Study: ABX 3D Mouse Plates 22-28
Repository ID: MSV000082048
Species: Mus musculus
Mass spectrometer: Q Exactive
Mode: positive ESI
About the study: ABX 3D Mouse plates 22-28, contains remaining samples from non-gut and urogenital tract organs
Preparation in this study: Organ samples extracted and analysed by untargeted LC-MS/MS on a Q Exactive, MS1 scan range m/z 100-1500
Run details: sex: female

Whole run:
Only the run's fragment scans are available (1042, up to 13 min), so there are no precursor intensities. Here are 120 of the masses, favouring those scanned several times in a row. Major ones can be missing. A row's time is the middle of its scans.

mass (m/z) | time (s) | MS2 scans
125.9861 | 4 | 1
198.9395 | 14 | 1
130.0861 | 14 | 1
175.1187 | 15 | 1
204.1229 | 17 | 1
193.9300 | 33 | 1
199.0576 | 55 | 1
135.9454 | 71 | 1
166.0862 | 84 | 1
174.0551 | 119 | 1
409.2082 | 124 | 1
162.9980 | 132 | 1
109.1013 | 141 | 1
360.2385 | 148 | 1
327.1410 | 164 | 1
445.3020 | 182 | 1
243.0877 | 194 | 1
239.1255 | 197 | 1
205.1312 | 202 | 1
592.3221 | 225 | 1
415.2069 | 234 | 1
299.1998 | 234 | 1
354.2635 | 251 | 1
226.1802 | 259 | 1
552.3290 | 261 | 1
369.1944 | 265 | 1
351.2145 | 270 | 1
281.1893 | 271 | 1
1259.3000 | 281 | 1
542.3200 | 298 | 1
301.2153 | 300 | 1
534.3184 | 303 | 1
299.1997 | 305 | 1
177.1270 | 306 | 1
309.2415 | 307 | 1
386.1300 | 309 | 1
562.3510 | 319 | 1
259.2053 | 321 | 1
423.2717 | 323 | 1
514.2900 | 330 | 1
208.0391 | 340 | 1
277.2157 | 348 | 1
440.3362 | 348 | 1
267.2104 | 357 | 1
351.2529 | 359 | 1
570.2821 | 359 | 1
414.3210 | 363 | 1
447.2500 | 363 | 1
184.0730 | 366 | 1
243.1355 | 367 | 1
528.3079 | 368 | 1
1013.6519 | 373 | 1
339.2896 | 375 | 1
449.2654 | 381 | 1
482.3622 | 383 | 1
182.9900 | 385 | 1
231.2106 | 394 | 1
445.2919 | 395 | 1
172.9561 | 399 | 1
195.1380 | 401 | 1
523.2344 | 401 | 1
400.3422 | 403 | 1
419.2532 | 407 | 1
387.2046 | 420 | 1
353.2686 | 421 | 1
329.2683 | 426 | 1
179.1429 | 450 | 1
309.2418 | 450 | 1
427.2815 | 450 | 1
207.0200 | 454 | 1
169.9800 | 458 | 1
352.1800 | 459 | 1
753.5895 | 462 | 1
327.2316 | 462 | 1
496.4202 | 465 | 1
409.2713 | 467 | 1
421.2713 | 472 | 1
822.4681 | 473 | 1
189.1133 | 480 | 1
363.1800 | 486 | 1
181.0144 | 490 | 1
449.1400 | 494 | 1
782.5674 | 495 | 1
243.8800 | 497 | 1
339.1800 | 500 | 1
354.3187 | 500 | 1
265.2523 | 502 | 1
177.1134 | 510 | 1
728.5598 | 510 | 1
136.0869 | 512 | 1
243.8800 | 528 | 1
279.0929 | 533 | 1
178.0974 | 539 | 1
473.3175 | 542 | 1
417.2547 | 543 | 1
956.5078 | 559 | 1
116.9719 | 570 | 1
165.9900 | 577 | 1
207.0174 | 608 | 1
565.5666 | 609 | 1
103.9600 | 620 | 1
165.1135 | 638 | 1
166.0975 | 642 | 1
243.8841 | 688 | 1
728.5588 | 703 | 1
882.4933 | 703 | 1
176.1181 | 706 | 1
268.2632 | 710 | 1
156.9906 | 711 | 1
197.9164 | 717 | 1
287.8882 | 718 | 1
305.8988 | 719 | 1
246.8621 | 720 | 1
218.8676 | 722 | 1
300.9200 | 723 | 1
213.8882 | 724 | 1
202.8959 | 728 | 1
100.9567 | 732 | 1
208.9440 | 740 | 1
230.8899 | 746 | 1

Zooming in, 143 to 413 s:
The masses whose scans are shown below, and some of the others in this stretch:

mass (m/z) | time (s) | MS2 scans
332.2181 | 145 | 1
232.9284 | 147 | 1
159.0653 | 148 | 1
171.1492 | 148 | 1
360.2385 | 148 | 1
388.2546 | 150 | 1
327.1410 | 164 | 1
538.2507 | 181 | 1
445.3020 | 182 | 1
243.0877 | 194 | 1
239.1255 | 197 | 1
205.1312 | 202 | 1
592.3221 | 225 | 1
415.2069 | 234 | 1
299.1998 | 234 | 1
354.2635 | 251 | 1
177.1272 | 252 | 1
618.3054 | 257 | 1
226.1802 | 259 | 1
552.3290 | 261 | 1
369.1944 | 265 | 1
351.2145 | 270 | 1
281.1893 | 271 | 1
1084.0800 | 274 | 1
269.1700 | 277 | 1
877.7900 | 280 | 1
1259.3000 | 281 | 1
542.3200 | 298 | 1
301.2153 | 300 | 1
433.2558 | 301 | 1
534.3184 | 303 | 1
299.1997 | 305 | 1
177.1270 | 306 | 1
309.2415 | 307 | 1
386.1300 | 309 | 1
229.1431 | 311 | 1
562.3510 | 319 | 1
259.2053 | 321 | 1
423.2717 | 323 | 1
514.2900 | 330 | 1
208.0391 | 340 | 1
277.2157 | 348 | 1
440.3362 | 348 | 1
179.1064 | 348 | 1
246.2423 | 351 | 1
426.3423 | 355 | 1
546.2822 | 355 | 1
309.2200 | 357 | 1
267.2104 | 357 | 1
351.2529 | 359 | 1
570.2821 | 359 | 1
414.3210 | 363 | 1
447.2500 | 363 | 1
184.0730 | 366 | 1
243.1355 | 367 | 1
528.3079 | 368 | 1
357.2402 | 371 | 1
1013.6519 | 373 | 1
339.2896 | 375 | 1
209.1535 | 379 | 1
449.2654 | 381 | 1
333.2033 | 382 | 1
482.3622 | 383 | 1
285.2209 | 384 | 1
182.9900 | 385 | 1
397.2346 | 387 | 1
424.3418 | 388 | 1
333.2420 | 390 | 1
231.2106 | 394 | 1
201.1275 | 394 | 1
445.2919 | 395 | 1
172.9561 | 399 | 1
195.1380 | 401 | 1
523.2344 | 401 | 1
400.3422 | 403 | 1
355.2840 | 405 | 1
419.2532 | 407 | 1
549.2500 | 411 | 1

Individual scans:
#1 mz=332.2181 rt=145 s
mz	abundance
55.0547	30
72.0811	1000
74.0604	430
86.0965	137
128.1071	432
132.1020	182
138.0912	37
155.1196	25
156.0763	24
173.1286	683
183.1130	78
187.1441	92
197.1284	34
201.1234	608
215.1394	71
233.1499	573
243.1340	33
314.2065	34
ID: Likely formula C15H29N3O5 ([M+H]+, ion C15H30N3O5+). Likely class: Polypeptides.
Possible structures for C15H29N3O5 [M+H]+ (probability):
  Val-Thr-Leu, CC(C)CC(NC(=O)C(NC(=O)C(N)C(C)C)C(C)O)C(=O)O 16%
  Val-Thr-Ile, CCC(C)C(NC(=O)C(NC(=O)C(N)C(C)C)C(C)O)C(=O)O 6%
  not listed 78%
Assigned peaks:
  m/z 72.0811 C4H10N+
  m/z 74.0604 C3H8NO+
  m/z 86.0965 C5H12N+
  m/z 128.1071 C7H14NO+
  m/z 132.1020 C6H14NO2+
  m/z 173.1286 C8H17N2O2+
  m/z 183.1130 C9H15N2O2+
  m/z 187.1441 C9H19N2O2+
  m/z 201.1234 C9H17N2O3+
  m/z 215.1394 C10H19N2O3+
  m/z 233.1499 C10H21N2O4+ loss of C5H9NO

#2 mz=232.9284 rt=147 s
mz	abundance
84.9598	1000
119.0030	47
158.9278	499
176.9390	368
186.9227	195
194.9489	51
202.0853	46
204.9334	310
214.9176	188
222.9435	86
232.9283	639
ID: Reads as inorganic or metal-containing ion.

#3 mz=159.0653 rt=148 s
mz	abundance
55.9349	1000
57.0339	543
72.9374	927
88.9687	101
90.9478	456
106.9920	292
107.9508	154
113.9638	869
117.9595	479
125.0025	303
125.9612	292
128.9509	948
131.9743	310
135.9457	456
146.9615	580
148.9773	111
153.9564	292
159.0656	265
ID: Best ion formula, uncertain: C7H11O4+. A better scan would help confirm this. Much of the strong signal is not assigned to this ion.

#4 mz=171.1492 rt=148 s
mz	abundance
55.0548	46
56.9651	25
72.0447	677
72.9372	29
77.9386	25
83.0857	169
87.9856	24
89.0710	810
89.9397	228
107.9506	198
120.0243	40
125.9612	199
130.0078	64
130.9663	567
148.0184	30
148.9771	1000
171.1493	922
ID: Best ion formula, uncertain: C9H19N2O+.

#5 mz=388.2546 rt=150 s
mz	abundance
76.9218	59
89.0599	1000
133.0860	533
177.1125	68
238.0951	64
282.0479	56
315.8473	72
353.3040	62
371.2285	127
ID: Likely Octaethylene glycol, OCCOCCOCCOCCOCCOCCOCCOCCO (C16H34O9, [M+NH4]+). Likely class: Organooxygen compounds.
Possible structures for C16H34O9 [M+NH4]+ (probability):
  Octaethylene glycol, OCCOCCOCCOCCOCCOCCOCCOCCO 89%
  not listed 11%
Assigned peaks:
  m/z 89.0599 C4H9O2+
  m/z 133.0860 C6H13O3+
  m/z 177.1125 C8H17O4+
  m/z 371.2285 C16H35O9+ loss of NH3

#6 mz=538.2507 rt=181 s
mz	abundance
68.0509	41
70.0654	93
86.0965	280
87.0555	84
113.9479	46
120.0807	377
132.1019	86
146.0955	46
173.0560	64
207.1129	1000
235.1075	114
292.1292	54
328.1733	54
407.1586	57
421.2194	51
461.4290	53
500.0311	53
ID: Likely formula C24H35N5O9 ([M+H]+, ion C24H36N5O9+).
Assigned peaks:
  m/z 70.0654 C4H8N+
  m/z 86.0965 C5H12N+
  m/z 87.0555 C3H7N2O+
  m/z 120.0807 C8H10N+
  m/z 132.1019 C6H14NO2+
  m/z 173.0560 C6H9N2O4+
  m/z 207.1129 C11H15N2O2+
  m/z 235.1075 C12H15N2O3+
  m/z 292.1292 C14H18N3O4+
  m/z 421.2194 C18H33N2O9+

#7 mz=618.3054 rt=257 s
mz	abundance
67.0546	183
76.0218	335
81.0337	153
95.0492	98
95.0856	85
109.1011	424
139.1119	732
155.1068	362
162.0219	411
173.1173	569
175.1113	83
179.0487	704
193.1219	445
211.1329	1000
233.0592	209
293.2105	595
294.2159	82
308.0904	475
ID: Best ion formula, uncertain: C28H48N3O10S+. A better scan would help confirm this.
Assigned peaks:
  m/z 67.0546 C5H7+
  m/z 76.0218 C2H6NS+
  m/z 81.0337 C5H5O+
  m/z 95.0492 C6H7O+
  m/z 95.0856 C7H11+
  m/z 109.1011 C8H13+
  m/z 139.1119 C9H15O+
  m/z 155.1068 C9H15O2+
  m/z 162.0219 C5H8NO3S+
  m/z 173.1173 C9H17O3+
  m/z 175.1113 C12H15O+
  m/z 193.1219 C12H17O2+
  m/z 211.1329 C12H19O3+
  m/z 293.2105 C18H29O3+
  m/z 308.0904 C10H18N3O6S+

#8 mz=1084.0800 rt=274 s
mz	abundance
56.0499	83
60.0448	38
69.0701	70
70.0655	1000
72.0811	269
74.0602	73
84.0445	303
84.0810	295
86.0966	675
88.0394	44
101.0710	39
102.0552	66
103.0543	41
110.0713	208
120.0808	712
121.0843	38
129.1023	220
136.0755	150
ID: Low-mass fragments fit 136.0755 C8H10NO+, 129.1023 C6H13N2O+, 120.0808 C8H10N+, 110.0713 C5H8N3+, 102.0552 C4H8NO2+, 86.0966 C5H12N+, 84.0810 C5H10N+, 84.0445 C4H6NO+, 74.0602 C3H8NO+, 72.0811 C4H10N+, 70.0655 C4H8N+, 69.0701 C5H9+, 56.0499 C3H6N+.

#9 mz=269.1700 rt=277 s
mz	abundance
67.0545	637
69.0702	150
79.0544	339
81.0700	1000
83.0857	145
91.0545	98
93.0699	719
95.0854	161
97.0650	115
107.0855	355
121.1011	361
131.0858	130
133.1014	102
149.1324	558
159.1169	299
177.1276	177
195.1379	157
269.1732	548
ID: Low-mass fragments fit 149.1324 C11H17+, 133.1014 C10H13+, 121.1011 C9H13+, 107.0855 C8H11+, 97.0650 C6H9O+, 95.0854 C7H11+, 93.0699 C7H9+, 91.0545 C7H7+, 83.0857 C6H11+, 81.0700 C6H9+, 79.0544 C6H7+, 69.0702 C5H9+, 67.0545 C5H7+.

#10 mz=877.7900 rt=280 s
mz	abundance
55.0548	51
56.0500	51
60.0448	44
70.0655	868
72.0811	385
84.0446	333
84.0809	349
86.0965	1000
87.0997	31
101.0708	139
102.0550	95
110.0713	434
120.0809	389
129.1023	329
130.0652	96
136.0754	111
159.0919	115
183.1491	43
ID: Low-mass fragments fit 159.0919 C10H11N2+, 136.0754 C8H10NO+, 130.0652 C9H8N+, 129.1023 C6H13N2O+, 120.0809 C8H10N+, 110.0713 C5H8N3+, 102.0550 C4H8NO2+, 101.0708 C4H9N2O+, 86.0965 C5H12N+, 84.0809 C5H10N+, 84.0446 C4H6NO+, 72.0811 C4H10N+, 70.0655 C4H8N+, 56.0500 C3H6N+, 55.0548 C4H7+.

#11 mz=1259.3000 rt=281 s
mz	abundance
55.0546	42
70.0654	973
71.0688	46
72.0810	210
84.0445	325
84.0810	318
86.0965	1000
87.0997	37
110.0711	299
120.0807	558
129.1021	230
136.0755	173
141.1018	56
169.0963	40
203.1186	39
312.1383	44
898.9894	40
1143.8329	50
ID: Low-mass fragments fit 136.0755 C8H10NO+, 129.1021 C6H13N2O+, 120.0807 C8H10N+, 110.0711 C5H8N3+, 86.0965 C5H12N+, 84.0810 C5H10N+, 84.0445 C4H6NO+, 72.0810 C4H10N+, 70.0654 C4H8N+.

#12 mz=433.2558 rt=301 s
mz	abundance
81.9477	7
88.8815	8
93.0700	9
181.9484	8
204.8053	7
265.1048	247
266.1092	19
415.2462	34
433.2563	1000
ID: Best ion formula, uncertain: C23H38NaO6+.
Assigned peaks:
  m/z 265.1048 C12H18NaO5+
  m/z 415.2462 C23H36NaO5+ loss of H2O
  m/z 433.2563 C23H38NaO6+ (precursor)

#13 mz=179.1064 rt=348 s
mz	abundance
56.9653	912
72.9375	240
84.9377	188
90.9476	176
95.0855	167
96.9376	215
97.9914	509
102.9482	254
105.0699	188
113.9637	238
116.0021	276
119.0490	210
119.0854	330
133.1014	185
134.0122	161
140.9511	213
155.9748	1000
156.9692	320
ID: Likely formula C11H14O2 ([M+H]+, ion C11H15O2+). Much of the strong signal is not assigned to this ion.

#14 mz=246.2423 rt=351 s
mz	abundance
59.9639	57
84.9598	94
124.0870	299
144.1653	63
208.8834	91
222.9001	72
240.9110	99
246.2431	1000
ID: Best ion formula, uncertain: C14H32NO2+.

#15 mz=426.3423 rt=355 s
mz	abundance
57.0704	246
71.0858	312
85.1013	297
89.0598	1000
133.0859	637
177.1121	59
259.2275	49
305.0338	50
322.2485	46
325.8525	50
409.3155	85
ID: Tentatively CCCCCCCCCOCCOCCOCCOCCOCCOCCO or a related isomer (C21H44O7, [M+NH4]+). Likely class: Organooxygen compounds.
Possible structures for C21H44O7 [M+NH4]+ (probability):
  CCCCCCCCCOCCOCCOCCOCCOCCOCCO 37%
  CC(C)CCCCCCOCCOCCOCCOCCOCCOCCO (in silico) 4%
  not listed 59%
Assigned peaks:
  m/z 57.0704 C4H9+
  m/z 71.0858 C5H11+
  m/z 85.1013 C6H13+
  m/z 89.0598 C4H9O2+
  m/z 133.0859 C6H13O3+
  m/z 177.1121 C8H17O4+
  m/z 409.3155 C21H45O7+ loss of NH3

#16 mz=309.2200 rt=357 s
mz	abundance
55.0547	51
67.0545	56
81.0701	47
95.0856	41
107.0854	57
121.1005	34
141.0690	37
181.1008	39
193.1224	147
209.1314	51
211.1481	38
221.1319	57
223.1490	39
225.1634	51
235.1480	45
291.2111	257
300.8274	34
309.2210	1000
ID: Low-mass fragments fit 107.0854 C8H11+, 95.0856 C7H11+, 81.0701 C6H9+, 67.0545 C5H7+, 55.0547 C4H7+.

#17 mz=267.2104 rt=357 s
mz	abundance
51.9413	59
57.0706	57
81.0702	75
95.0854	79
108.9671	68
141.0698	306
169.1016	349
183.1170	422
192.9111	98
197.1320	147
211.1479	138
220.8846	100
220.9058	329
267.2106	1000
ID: Best ion formula, uncertain: C20H27+.
Assigned peaks:
  m/z 57.0706 C4H9+
  m/z 81.0702 C6H9+
  m/z 95.0854 C7H11+
  m/z 141.0698 C11H9+
  m/z 169.1016 C13H13+ loss of C7H14
  m/z 183.1170 C14H15+ loss of C6H12
  m/z 197.1320 C15H17+ loss of C5H10
  m/z 211.1479 C16H19+ loss of C4H8
  m/z 267.2106 C20H27+ (precursor)

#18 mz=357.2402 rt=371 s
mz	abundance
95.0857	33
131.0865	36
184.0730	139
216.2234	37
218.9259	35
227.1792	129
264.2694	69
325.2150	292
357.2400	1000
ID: Neutral losses: CH4O to 325.2150. Low-mass fragments fit 95.0857 C7H11+.

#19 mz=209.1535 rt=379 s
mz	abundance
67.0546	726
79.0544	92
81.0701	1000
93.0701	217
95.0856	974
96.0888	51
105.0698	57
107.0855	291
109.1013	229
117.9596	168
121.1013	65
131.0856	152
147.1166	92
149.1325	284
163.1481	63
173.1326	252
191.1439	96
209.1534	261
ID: The ion is C13H21O2+.
Assigned peaks:
  m/z 67.0546 C5H7+
  m/z 79.0544 C6H7+
  m/z 81.0701 C6H9+
  m/z 93.0701 C7H9+
  m/z 95.0856 C7H11+
  m/z 105.0698 C8H9+
  m/z 107.0855 C8H11+
  m/z 109.1013 C8H13+
  m/z 121.1013 C9H13+ loss of C4H8O2
  m/z 131.0856 C10H11+
  m/z 147.1166 C11H15+ loss of C2H6O2
  m/z 149.1325 C11H17+ loss of C2H4O2
  m/z 163.1481 C12H19+ loss of CH2O2
  m/z 173.1326 C13H17+ loss of 2 H2O
  m/z 191.1439 C13H19O+ loss of H2O
  m/z 209.1534 C13H21O2+ (precursor)

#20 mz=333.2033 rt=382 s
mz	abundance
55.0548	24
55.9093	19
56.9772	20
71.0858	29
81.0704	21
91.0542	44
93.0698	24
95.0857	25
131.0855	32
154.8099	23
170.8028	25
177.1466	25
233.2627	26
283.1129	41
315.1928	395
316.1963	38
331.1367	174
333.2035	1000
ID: Best ion formula, uncertain: C18H30NaO4+. A better scan would help confirm this.
Assigned peaks:
  m/z 55.0548 C4H7+
  m/z 71.0858 C5H11+
  m/z 81.0704 C6H9+
  m/z 91.0542 C7H7+
  m/z 93.0698 C7H9+
  m/z 95.0857 C7H11+
  m/z 131.0855 C10H11+
  m/z 315.1928 C18H28NaO3+ loss of H2O
  m/z 333.2035 C18H30NaO4+ (precursor)

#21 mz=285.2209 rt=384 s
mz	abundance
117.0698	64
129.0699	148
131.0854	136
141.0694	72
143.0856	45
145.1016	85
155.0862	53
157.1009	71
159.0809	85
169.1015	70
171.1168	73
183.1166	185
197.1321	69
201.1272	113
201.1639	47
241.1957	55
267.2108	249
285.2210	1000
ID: A weak lead: FA 20:5, C20H30O2, [M+H-H2O]+.
Assigned peaks:
  m/z 117.0698 C9H9+
  m/z 129.0699 C10H9+
  m/z 131.0854 C10H11+
  m/z 141.0694 C11H9+
  m/z 143.0856 C11H11+
  m/z 145.1016 C11H13+
  m/z 155.0862 C12H11+
  m/z 157.1009 C12H13+
  m/z 159.0809 C11H11O+
  m/z 169.1015 C13H13+
  m/z 171.1168 C13H15+
  m/z 183.1166 C14H15+
  m/z 197.1321 C15H17+ loss of C5H12O
  m/z 201.1272 C14H17O+ loss of C6H12
  m/z 201.1639 C15H21+ loss of C5H8O
  m/z 241.1957 C18H25+ loss of C2H4O
  m/z 267.2108 C20H27+ loss of H2O
  m/z 285.2210 C20H29O+ (precursor)

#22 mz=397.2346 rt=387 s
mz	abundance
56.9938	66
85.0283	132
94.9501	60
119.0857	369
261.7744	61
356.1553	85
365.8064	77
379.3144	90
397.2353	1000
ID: The ion is C23H34NaO4+. Another ion of the same compound would help confirm this.
Assigned peaks:
  m/z 56.9938 H2NaO2+
  m/z 85.0283 C4H5O2+
  m/z 119.0857 C9H11+
  m/z 397.2353 C23H34NaO4+ (precursor)

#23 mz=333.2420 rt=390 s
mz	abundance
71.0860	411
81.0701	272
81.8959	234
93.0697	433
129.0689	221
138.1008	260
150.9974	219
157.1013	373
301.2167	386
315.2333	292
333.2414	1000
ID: Likely formula C21H32O3 ([M+H]+, ion C21H33O3+).
Possible structures for C21H32O3 [M+H]+ (probability):
  17alpha-hydroxypregnenolone, CC(=O)C1(O)CCC2C3CC=C4CC(O)CCC4(C)C3CCC21C 41%
  21-Hydroxypregnenolone, CC12CCC(O)CC1=CCC1C2CCC2(C)C(C(=O)CO)CCC12 12%
  11alpha-Hydroxy-5beta-pregnane-3,20-dione, CC(=O)C1CCC2C3CCC4CC(=O)CCC4(C)C3C(O)CC12C 6%
  16alpha-hydroxypregnenolone, CC(=O)C1C(O)CC2C3CC=C4CC(O)CCC4(C)C3CCC21C 4%
  not listed 37%
Assigned peaks:
  m/z 71.0860 C5H11+
  m/z 81.0701 C6H9+
  m/z 93.0697 C7H9+
  m/z 157.1013 C12H13+
  m/z 301.2167 C20H29O2+ loss of CH4O
  m/z 333.2414 C21H33O3+ (precursor)

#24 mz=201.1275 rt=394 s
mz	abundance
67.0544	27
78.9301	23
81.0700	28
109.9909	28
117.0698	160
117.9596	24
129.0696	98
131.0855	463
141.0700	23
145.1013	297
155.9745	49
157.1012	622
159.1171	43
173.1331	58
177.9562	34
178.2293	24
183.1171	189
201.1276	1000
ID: The ion is C14H17O+.
Assigned peaks:
  m/z 67.0544 C5H7+
  m/z 81.0700 C6H9+
  m/z 117.0698 C9H9+ loss of C5H8O
  m/z 129.0696 C10H9+ loss of C4H8O
  m/z 131.0855 C10H11+ loss of C4H6O
  m/z 145.1013 C11H13+ loss of C3H4O
  m/z 157.1012 C12H13+ loss of C2H4O
  m/z 159.1171 C12H15+ loss of C2H2O
  m/z 173.1331 C13H17+ loss of CO
  m/z 183.1171 C14H15+ loss of H2O
  m/z 201.1276 C14H17O+ (precursor)

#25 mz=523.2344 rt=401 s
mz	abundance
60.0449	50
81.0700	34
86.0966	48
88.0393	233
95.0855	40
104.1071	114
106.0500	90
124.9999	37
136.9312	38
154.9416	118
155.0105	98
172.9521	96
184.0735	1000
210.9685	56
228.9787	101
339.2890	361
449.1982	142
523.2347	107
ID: Low-mass fragments fit 106.0500 C3H8NO3+, 104.1071 C5H14NO+, 88.0393 C3H6NO2+.

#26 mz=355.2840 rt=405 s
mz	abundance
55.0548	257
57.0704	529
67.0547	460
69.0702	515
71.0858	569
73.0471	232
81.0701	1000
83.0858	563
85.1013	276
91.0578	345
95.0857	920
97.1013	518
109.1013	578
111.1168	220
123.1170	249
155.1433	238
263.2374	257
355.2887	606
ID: [M+H]+ of C21H38O4. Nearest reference: MG 18:2; the fit is partial. Compound class: monoacylglycerol.
Assigned peaks:
  m/z 55.0548 C4H7+
  m/z 57.0704 C4H9+
  m/z 67.0547 C5H7+
  m/z 69.0702 C5H9+
  m/z 71.0858 C5H11+
  m/z 81.0701 C6H9+
  m/z 83.0858 C6H11+
  m/z 95.0857 C7H11+
  m/z 97.1013 C7H13+
  m/z 109.1013 C8H13+
  m/z 123.1170 C9H15+

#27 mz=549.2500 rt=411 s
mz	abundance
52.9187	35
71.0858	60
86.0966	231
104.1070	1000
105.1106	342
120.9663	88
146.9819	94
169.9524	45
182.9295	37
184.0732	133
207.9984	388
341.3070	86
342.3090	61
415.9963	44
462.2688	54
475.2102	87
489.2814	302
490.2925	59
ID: Low-mass fragments fit 104.1070 C5H14NO+, 86.0966 C5H12N+, 71.0858 C5H11+.

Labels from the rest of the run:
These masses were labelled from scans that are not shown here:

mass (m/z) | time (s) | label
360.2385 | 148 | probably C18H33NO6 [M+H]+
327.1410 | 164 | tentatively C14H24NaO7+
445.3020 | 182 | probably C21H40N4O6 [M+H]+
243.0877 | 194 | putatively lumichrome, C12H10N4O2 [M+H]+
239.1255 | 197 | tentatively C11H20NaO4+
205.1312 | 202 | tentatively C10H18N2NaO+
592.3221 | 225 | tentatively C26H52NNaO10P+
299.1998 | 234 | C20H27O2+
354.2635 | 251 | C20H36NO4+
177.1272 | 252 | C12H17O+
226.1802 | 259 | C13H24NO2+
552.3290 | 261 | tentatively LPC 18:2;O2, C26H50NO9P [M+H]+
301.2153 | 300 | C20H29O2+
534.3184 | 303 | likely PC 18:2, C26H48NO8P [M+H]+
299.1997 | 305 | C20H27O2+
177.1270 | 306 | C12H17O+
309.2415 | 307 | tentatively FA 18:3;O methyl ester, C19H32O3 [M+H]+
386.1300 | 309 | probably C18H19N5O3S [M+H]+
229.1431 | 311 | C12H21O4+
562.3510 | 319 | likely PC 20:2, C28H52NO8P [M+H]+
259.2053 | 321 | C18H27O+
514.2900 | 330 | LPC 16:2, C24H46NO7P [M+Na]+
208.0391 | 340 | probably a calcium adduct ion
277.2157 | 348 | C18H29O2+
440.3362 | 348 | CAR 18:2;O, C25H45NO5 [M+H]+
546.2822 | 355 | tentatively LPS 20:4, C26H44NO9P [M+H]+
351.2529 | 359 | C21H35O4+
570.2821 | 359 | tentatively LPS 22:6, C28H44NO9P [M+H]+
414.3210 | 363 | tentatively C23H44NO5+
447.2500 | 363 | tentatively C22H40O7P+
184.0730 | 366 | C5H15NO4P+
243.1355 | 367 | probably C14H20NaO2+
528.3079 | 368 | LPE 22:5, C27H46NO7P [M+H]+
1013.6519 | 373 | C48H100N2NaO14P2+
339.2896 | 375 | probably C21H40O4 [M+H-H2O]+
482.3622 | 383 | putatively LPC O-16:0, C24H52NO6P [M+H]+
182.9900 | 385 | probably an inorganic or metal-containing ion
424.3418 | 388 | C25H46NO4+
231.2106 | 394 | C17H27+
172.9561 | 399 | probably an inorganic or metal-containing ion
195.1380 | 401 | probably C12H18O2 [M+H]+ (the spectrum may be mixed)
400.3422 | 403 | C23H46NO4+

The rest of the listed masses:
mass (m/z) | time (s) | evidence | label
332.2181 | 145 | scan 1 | probably C15H29N3O5 [M+H]+
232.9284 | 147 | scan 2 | probably an inorganic or metal-containing ion
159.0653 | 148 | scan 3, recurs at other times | tentatively C7H11O4+ (the spectrum may be mixed) (perhaps background, or a peak's tail)
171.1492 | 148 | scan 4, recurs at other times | tentatively C9H19N2O+ (perhaps background, or a peak's tail)
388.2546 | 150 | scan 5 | likely Octaethylene glycol, C16H34O9 [M+NH4]+, usually a lab contaminant
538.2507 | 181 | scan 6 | probably C24H35N5O9 [M+H]+
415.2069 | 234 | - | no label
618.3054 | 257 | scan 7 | tentatively C28H48N3O10S+
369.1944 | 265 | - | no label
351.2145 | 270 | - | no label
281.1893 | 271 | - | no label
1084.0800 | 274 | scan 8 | no label
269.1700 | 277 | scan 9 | no label
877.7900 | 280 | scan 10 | no label
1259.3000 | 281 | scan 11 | no label
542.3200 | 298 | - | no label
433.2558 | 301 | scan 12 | tentatively C23H38NaO6+
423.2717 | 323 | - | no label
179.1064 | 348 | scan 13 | probably C11H14O2 [M+H]+ (the spectrum may be mixed)
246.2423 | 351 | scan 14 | tentatively C14H32NO2+
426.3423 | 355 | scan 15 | tentatively CCCCCCCCCOCCOCCOCCOCCOCCOCCO or an isomer, C21H44O7 [M+NH4]+, usually a lab contaminant
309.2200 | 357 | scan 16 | no label
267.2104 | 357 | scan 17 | tentatively C20H27+
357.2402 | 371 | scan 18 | no label
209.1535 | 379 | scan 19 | C13H21O2+
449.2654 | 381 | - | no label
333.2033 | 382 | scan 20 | tentatively C18H30NaO4+
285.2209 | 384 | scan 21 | tentatively FA 20:5, C20H30O2 [M+H-H2O]+
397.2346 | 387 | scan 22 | probably C23H34NaO4+
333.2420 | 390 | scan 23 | probably C21H32O3 [M+H]+
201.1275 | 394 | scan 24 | C14H17O+
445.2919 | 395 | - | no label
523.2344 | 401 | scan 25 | no label
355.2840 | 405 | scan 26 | tentatively MG 18:2 or an isomer, C21H38O4 [M+H]+
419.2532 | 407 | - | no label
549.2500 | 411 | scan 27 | no label